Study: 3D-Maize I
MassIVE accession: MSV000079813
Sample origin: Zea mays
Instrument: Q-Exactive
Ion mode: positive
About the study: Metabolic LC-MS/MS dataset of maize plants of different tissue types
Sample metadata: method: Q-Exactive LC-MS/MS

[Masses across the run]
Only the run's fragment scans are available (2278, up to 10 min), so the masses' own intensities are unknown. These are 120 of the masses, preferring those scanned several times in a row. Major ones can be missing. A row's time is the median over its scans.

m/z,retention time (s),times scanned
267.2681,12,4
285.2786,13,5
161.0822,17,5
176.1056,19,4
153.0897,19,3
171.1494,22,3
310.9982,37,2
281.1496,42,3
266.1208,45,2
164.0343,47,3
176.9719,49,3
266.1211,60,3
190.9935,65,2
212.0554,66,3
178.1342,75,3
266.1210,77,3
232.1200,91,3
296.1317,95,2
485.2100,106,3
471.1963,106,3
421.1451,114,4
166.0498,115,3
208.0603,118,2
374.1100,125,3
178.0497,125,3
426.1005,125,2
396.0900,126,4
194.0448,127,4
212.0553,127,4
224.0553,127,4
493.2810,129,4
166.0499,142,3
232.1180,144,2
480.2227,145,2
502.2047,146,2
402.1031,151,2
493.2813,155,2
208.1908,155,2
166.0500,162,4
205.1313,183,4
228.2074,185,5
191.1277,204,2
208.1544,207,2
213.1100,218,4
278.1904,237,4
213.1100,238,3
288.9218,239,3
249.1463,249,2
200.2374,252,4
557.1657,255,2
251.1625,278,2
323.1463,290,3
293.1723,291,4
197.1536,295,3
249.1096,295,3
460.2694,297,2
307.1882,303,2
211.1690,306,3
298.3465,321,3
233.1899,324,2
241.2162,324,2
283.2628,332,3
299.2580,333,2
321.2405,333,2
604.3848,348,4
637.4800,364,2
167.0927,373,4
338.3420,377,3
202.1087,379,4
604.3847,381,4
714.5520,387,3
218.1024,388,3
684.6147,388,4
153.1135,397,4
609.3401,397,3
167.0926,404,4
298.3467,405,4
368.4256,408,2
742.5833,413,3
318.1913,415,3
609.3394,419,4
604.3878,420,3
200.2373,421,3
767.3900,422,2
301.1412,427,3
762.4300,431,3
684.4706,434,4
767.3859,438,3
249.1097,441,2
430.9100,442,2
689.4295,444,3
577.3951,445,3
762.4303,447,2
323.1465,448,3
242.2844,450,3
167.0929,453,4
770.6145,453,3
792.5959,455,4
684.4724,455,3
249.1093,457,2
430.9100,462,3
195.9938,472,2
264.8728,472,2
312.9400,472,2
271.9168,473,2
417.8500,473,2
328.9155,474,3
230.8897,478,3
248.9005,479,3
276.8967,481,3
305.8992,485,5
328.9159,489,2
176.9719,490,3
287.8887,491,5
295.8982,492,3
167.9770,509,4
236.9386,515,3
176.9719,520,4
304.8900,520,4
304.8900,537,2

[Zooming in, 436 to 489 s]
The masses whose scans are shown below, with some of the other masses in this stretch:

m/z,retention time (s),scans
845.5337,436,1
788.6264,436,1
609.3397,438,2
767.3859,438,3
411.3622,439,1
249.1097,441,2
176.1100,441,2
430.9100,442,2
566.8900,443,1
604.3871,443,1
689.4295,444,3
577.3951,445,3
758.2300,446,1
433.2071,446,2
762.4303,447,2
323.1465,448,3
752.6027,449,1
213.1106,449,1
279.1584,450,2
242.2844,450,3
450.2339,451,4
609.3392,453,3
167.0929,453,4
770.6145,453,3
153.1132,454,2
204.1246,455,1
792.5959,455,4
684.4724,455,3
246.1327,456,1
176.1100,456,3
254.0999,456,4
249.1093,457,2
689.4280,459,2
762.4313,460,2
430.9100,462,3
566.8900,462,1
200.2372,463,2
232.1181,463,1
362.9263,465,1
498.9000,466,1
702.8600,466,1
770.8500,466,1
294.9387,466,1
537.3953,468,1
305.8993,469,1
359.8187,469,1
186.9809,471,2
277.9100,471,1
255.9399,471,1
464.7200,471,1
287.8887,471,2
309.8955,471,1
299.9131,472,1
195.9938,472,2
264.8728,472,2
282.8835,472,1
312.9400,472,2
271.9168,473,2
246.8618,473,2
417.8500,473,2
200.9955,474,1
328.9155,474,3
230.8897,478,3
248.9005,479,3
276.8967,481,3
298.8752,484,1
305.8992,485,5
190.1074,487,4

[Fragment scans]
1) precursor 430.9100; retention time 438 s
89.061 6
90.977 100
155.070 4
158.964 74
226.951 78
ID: Likely salt cluster ion.

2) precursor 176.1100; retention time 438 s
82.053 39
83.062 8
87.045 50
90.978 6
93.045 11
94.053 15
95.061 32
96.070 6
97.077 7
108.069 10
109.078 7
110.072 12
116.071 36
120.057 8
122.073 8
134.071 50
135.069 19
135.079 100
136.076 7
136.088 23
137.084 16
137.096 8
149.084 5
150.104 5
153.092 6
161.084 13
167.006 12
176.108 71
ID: No confident formula. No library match.

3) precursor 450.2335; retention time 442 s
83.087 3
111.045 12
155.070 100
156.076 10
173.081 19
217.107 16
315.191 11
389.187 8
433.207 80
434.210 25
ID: Likely 1,4,7,14,17,20-hexaoxacyclohexacosane-8,13,21,26-tetrone, O=C1CCCCC(=O)OCCOCCOC(=O)CCCCC(=O)OCCOCCO1 (C20H32O10, [M+NH4]+). Class: Carboxylic acids and derivatives.
Assigned peaks: 111.045: C6H7O2+; 155.070: C8H11O3+; 173.081: C8H13O4+; 217.107: C10H17O5+; 433.207: C20H33O10+ (loss of NH3)
Possible structures for C20H32O10 [M+NH4]+ (probability): 1,4,7,14,17,20-hexaoxacyclohexacosane-8,13,21,26-tetrone, O=C1CCCCC(=O)OCCOCCOC(=O)CCCCC(=O)OCCOCCO1, p=0.74; something else, p=0.26

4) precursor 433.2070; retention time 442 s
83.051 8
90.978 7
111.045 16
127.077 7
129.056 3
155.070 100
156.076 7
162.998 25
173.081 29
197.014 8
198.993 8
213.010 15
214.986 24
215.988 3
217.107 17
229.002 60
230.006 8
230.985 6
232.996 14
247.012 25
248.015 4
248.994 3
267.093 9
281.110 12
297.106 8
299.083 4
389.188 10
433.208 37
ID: Composition C20H33O10+; not identified further. A better scan would help confirm this.

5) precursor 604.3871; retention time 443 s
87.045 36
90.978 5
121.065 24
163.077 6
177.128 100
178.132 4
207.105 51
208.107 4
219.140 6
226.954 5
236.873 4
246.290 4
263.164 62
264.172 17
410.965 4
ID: Composition C34H54NO8+; not identified further.
Assigned peaks: 87.045: C4H7O2+; 121.065: C8H9O+; 177.128: C12H17O+; 207.105: C15H13N+•; 264.172: C16H24O3+•

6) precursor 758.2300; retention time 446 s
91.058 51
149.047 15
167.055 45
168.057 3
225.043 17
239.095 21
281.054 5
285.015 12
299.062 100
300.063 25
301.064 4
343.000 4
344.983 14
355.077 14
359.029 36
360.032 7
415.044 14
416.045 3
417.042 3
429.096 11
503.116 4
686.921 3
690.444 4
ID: Likely siloxane background ion.

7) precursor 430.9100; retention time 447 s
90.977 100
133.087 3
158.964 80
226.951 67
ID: Likely salt cluster ion.

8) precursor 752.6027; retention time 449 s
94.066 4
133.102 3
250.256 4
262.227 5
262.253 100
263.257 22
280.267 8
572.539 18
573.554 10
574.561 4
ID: C44H82NO8+; most likely C44H81NO8 as [M+H]+. No structure assigned. Class: Sphingolipids. A better scan would help confirm this.
Assigned peaks: 94.066: C6H8N+; 262.253: C18H32N+

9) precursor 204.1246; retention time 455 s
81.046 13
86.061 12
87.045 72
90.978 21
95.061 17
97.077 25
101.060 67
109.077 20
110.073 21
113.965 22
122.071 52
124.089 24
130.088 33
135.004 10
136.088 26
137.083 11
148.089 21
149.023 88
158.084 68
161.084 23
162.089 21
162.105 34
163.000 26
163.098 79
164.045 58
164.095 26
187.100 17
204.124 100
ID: Ion formula probably C9H18NO4+. Some main peaks are unassigned, so the spectrum may be mixed.

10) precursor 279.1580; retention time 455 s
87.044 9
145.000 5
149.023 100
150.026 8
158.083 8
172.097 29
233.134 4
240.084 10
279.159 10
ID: C16H23O4+; most likely C16H22O4 as [M+H]+. No structure assigned. Class: Benzene and substituted derivatives.
Assigned peaks: 87.044: C4H7O2+; 149.023: C8H5O3+; 279.159: precursor
Possible structures for C16H22O4 [M+H]+ (probability): Dibutyl phthalate, CCCCOC(=O)c1ccccc1C(=O)OCCCC, p=0.26; Diisobutyl phthalate, CC(C)COC(=O)c1ccccc1C(=O)OCC(C)C, p=0.03; something else, p=0.71

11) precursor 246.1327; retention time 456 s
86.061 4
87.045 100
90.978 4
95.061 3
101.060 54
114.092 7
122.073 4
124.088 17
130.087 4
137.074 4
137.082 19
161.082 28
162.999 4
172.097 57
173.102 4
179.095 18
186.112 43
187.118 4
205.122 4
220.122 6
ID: C11H20NO5+; most likely C11H19NO5 as [M+H]+. No structure assigned. Class: Carboxylic acids and derivatives.
Assigned peaks: 86.061: C4H8NO+; 87.045: C4H7O2+; 101.060: C5H9O2+; 114.092: C6H12NO+; 137.082: C5H13O4+; 161.082: C7H13O4+ (loss of C4H7NO); 172.097: C8H14NO3+ (loss of C3H6O2); 179.095: C10H13NO2+•; 186.112: C9H16NO3+ (loss of C2H4O2)
Possible structures for C11H19NO5 [M+H]+ (probability): CCC(=O)OCCN(CCOC(C)=O)C(C)=O (in silico), p=0.14; CCC(=O)N(CCOC(C)=O)CCOC(C)=O (in silico), p=0.05; something else, p=0.81

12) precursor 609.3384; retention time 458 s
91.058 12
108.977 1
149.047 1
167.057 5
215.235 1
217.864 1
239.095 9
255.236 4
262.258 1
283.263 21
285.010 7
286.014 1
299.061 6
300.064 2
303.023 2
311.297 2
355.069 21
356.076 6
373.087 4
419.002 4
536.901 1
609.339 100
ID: Likely siloxane background ion.

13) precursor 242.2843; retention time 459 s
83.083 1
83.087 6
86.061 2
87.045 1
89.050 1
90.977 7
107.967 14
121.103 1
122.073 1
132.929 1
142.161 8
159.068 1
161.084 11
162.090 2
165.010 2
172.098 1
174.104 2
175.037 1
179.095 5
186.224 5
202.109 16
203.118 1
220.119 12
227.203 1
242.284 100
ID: Ion formula probably C16H36N+.

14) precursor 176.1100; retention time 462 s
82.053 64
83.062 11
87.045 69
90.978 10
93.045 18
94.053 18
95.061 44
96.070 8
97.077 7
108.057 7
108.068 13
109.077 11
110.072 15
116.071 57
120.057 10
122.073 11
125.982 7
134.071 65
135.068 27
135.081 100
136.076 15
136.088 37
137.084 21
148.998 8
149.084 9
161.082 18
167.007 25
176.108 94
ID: No confident formula. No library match.

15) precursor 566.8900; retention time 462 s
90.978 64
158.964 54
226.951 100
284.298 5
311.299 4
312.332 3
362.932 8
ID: Likely salt cluster ion.

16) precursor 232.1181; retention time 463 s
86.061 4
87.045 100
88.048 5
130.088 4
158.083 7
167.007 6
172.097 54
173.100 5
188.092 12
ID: [M+H]+ of C10H17NO5; best candidate, uncertain: 2-[acetyl(2-acetyloxyethyl)amino]ethyl acetate, CC(=O)OCCN(CCOC(C)=O)C(C)=O. Class: Carboxylic acids and derivatives.
Assigned peaks: 86.061: C4H8NO+; 87.045: C4H7O2+; 172.097: C8H14NO3+ (loss of C2H4O2); 188.092: C8H14NO4+ (loss of C2H4O)
Possible structures for C10H17NO5 [M+H]+ (probability): 2-[acetyl(2-acetyloxyethyl)amino]ethyl acetate, CC(=O)OCCN(CCOC(C)=O)C(C)=O, p=0.51; something else, p=0.49

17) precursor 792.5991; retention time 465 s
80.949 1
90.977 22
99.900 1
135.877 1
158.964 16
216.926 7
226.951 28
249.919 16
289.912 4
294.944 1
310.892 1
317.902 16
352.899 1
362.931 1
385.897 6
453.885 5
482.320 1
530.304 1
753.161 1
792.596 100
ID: Ion formula probably C44H83NNaO9+. A better scan would help confirm this.

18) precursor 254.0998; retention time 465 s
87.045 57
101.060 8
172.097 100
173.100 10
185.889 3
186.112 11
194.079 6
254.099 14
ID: [M+Na]+ of C10H17NO5; best candidate, uncertain: 2-[acetyl(2-acetyloxyethyl)amino]ethyl acetate, CC(=O)OCCN(CCOC(C)=O)C(C)=O. Class: Carboxylic acids and derivatives.
Assigned peaks: 87.045: C4H7O2+; 101.060: C5H9O2+; 172.097: C8H14NO3+ (loss of C2H3NaO2); 186.112: C9H16NO3+ (loss of CHNaO2); 194.079: C8H13NNaO3+ (loss of C2H4O2); 254.099: precursor
Possible structures for C10H17NO5 [M+Na]+ (probability): 2-[acetyl(2-acetyloxyethyl)amino]ethyl acetate, CC(=O)OCCN(CCOC(C)=O)C(C)=O, p=0.65; something else, p=0.35

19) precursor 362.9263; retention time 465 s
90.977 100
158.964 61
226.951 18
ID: Likely salt cluster ion.

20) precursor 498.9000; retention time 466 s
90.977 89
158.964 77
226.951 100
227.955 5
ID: Likely salt cluster ion.

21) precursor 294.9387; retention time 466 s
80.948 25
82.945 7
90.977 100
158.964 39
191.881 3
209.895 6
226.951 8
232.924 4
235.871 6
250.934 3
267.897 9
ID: Likely salt cluster ion.

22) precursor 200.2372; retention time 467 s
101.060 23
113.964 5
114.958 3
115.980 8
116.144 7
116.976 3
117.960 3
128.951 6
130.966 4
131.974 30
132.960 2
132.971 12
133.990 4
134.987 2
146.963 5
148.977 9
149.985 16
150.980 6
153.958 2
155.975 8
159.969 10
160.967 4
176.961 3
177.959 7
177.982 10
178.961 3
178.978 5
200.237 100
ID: Ion formula probably C13H30N+. The call may need more than this one scan. Some main peaks are unassigned, so the spectrum may be mixed.

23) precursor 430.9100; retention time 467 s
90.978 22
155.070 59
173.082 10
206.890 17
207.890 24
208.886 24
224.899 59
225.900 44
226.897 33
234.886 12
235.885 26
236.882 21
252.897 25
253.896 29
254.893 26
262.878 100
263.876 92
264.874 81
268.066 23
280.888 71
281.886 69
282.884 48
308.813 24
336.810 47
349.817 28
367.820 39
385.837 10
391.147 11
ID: Likely salt cluster ion.

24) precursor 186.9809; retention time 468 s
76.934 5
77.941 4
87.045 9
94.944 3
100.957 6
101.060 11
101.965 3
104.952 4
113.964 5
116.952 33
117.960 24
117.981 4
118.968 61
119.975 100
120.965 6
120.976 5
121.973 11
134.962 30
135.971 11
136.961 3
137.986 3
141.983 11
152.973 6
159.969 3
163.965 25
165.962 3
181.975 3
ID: Likely inorganic or metal-containing ion.

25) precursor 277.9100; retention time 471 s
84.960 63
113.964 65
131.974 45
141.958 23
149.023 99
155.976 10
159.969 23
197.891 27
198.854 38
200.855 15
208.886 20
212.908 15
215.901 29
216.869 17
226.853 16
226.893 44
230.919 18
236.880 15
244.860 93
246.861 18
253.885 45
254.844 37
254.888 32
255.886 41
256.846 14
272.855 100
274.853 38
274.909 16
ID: Likely inorganic or metal-containing ion.

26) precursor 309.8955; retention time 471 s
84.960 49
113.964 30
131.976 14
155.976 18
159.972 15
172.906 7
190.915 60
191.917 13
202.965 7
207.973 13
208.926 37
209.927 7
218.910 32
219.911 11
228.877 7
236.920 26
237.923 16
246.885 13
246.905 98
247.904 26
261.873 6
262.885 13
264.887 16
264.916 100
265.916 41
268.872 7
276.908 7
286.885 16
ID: Likely inorganic or metal-containing ion.

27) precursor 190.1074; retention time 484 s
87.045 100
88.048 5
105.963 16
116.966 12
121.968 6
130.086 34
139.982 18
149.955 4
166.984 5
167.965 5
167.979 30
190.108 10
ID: Composition C8H16NO4+; not identified further. Class: Carboxylic acids and derivatives. A better scan would help confirm this.
Assigned peaks: 87.045: C4H7O2+; 130.086: C6H12NO2+ (loss of C2H4O2); 190.108: precursor

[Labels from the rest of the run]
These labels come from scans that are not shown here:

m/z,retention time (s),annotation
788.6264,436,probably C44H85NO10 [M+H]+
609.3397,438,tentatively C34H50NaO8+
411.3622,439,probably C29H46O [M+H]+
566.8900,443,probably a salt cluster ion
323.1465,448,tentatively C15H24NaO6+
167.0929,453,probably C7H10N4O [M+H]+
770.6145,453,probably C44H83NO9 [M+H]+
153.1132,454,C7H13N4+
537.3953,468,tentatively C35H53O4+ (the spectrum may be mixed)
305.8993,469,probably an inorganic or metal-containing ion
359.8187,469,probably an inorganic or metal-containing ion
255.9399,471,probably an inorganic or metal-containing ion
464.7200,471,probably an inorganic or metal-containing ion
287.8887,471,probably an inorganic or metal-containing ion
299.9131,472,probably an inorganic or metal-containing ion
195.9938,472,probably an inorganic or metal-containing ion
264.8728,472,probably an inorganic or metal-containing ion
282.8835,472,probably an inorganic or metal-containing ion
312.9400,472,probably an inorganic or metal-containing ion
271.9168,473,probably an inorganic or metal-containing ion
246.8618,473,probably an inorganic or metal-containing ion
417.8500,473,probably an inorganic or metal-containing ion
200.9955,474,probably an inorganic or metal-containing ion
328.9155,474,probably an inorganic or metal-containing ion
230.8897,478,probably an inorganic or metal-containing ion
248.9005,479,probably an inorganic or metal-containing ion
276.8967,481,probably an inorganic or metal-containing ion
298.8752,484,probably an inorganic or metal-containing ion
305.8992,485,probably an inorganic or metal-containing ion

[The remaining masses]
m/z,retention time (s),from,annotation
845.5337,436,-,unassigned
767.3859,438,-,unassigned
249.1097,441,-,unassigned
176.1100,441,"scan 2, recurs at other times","unassigned (perhaps background, or a peak's tail)"
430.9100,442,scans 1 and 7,probably a salt cluster ion
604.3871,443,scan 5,C34H54NO8+
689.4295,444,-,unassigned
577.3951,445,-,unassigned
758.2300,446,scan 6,probably a siloxane background ion
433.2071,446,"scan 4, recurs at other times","probably C20H33O10+ (perhaps background, or a peak's tail)"
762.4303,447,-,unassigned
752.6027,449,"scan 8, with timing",probably [M+H-H2O]+ of the molecule that gives 770.6145 (C44H83NO9)
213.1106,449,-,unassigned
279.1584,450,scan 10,probably C16H22O4 [M+H]+
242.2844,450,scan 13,tentatively C16H36N+
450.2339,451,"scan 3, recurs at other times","likely 1,4,7,14,17,20-hexaoxacyclohexacosane-8,13,21,26-tetrone, C20H32O10 [M+NH4]+, usually a lab contaminant (perhaps background, or a peak's tail)"
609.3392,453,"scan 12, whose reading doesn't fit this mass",unassigned
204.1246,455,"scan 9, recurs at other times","tentatively C9H18NO4+ (the spectrum may be mixed) (perhaps background, or a peak's tail)"
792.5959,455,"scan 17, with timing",probably [M+Na]+ of the molecule that gives 770.6145 (C44H83NO9)
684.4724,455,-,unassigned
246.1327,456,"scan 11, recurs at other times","probably C11H19NO5 [M+H]+ (perhaps background, or a peak's tail)"
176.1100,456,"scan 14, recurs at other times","unassigned (perhaps background, or a peak's tail)"
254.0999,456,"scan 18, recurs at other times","tentatively 2-[acetyl(2-acetyloxyethyl)amino]ethyl acetate, C10H17NO5 [M+Na]+, usually a lab contaminant (perhaps background, or a peak's tail)"
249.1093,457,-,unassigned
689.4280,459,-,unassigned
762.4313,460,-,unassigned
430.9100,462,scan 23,probably a salt cluster ion
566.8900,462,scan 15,probably a salt cluster ion
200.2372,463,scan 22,tentatively C13H30N+ (the spectrum may be mixed)
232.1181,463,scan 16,"tentatively 2-[acetyl(2-acetyloxyethyl)amino]ethyl acetate, C10H17NO5 [M+H]+, usually a lab contaminant"
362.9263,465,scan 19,probably a salt cluster ion
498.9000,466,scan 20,probably a salt cluster ion
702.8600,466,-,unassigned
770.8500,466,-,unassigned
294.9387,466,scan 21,probably a salt cluster ion
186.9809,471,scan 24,probably an inorganic or metal-containing ion
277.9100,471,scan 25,probably an inorganic or metal-containing ion
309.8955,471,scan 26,probably an inorganic or metal-containing ion
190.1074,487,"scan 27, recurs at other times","probably C8H16NO4+ (perhaps background, or a peak's tail)"

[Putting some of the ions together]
- At 453 s, 3 masses probably come from one molecule, C44H83NO9: 770.6145 [M+H]+, 792.5959 [M+Na]+ and 752.6027 [M+H-H2O]+.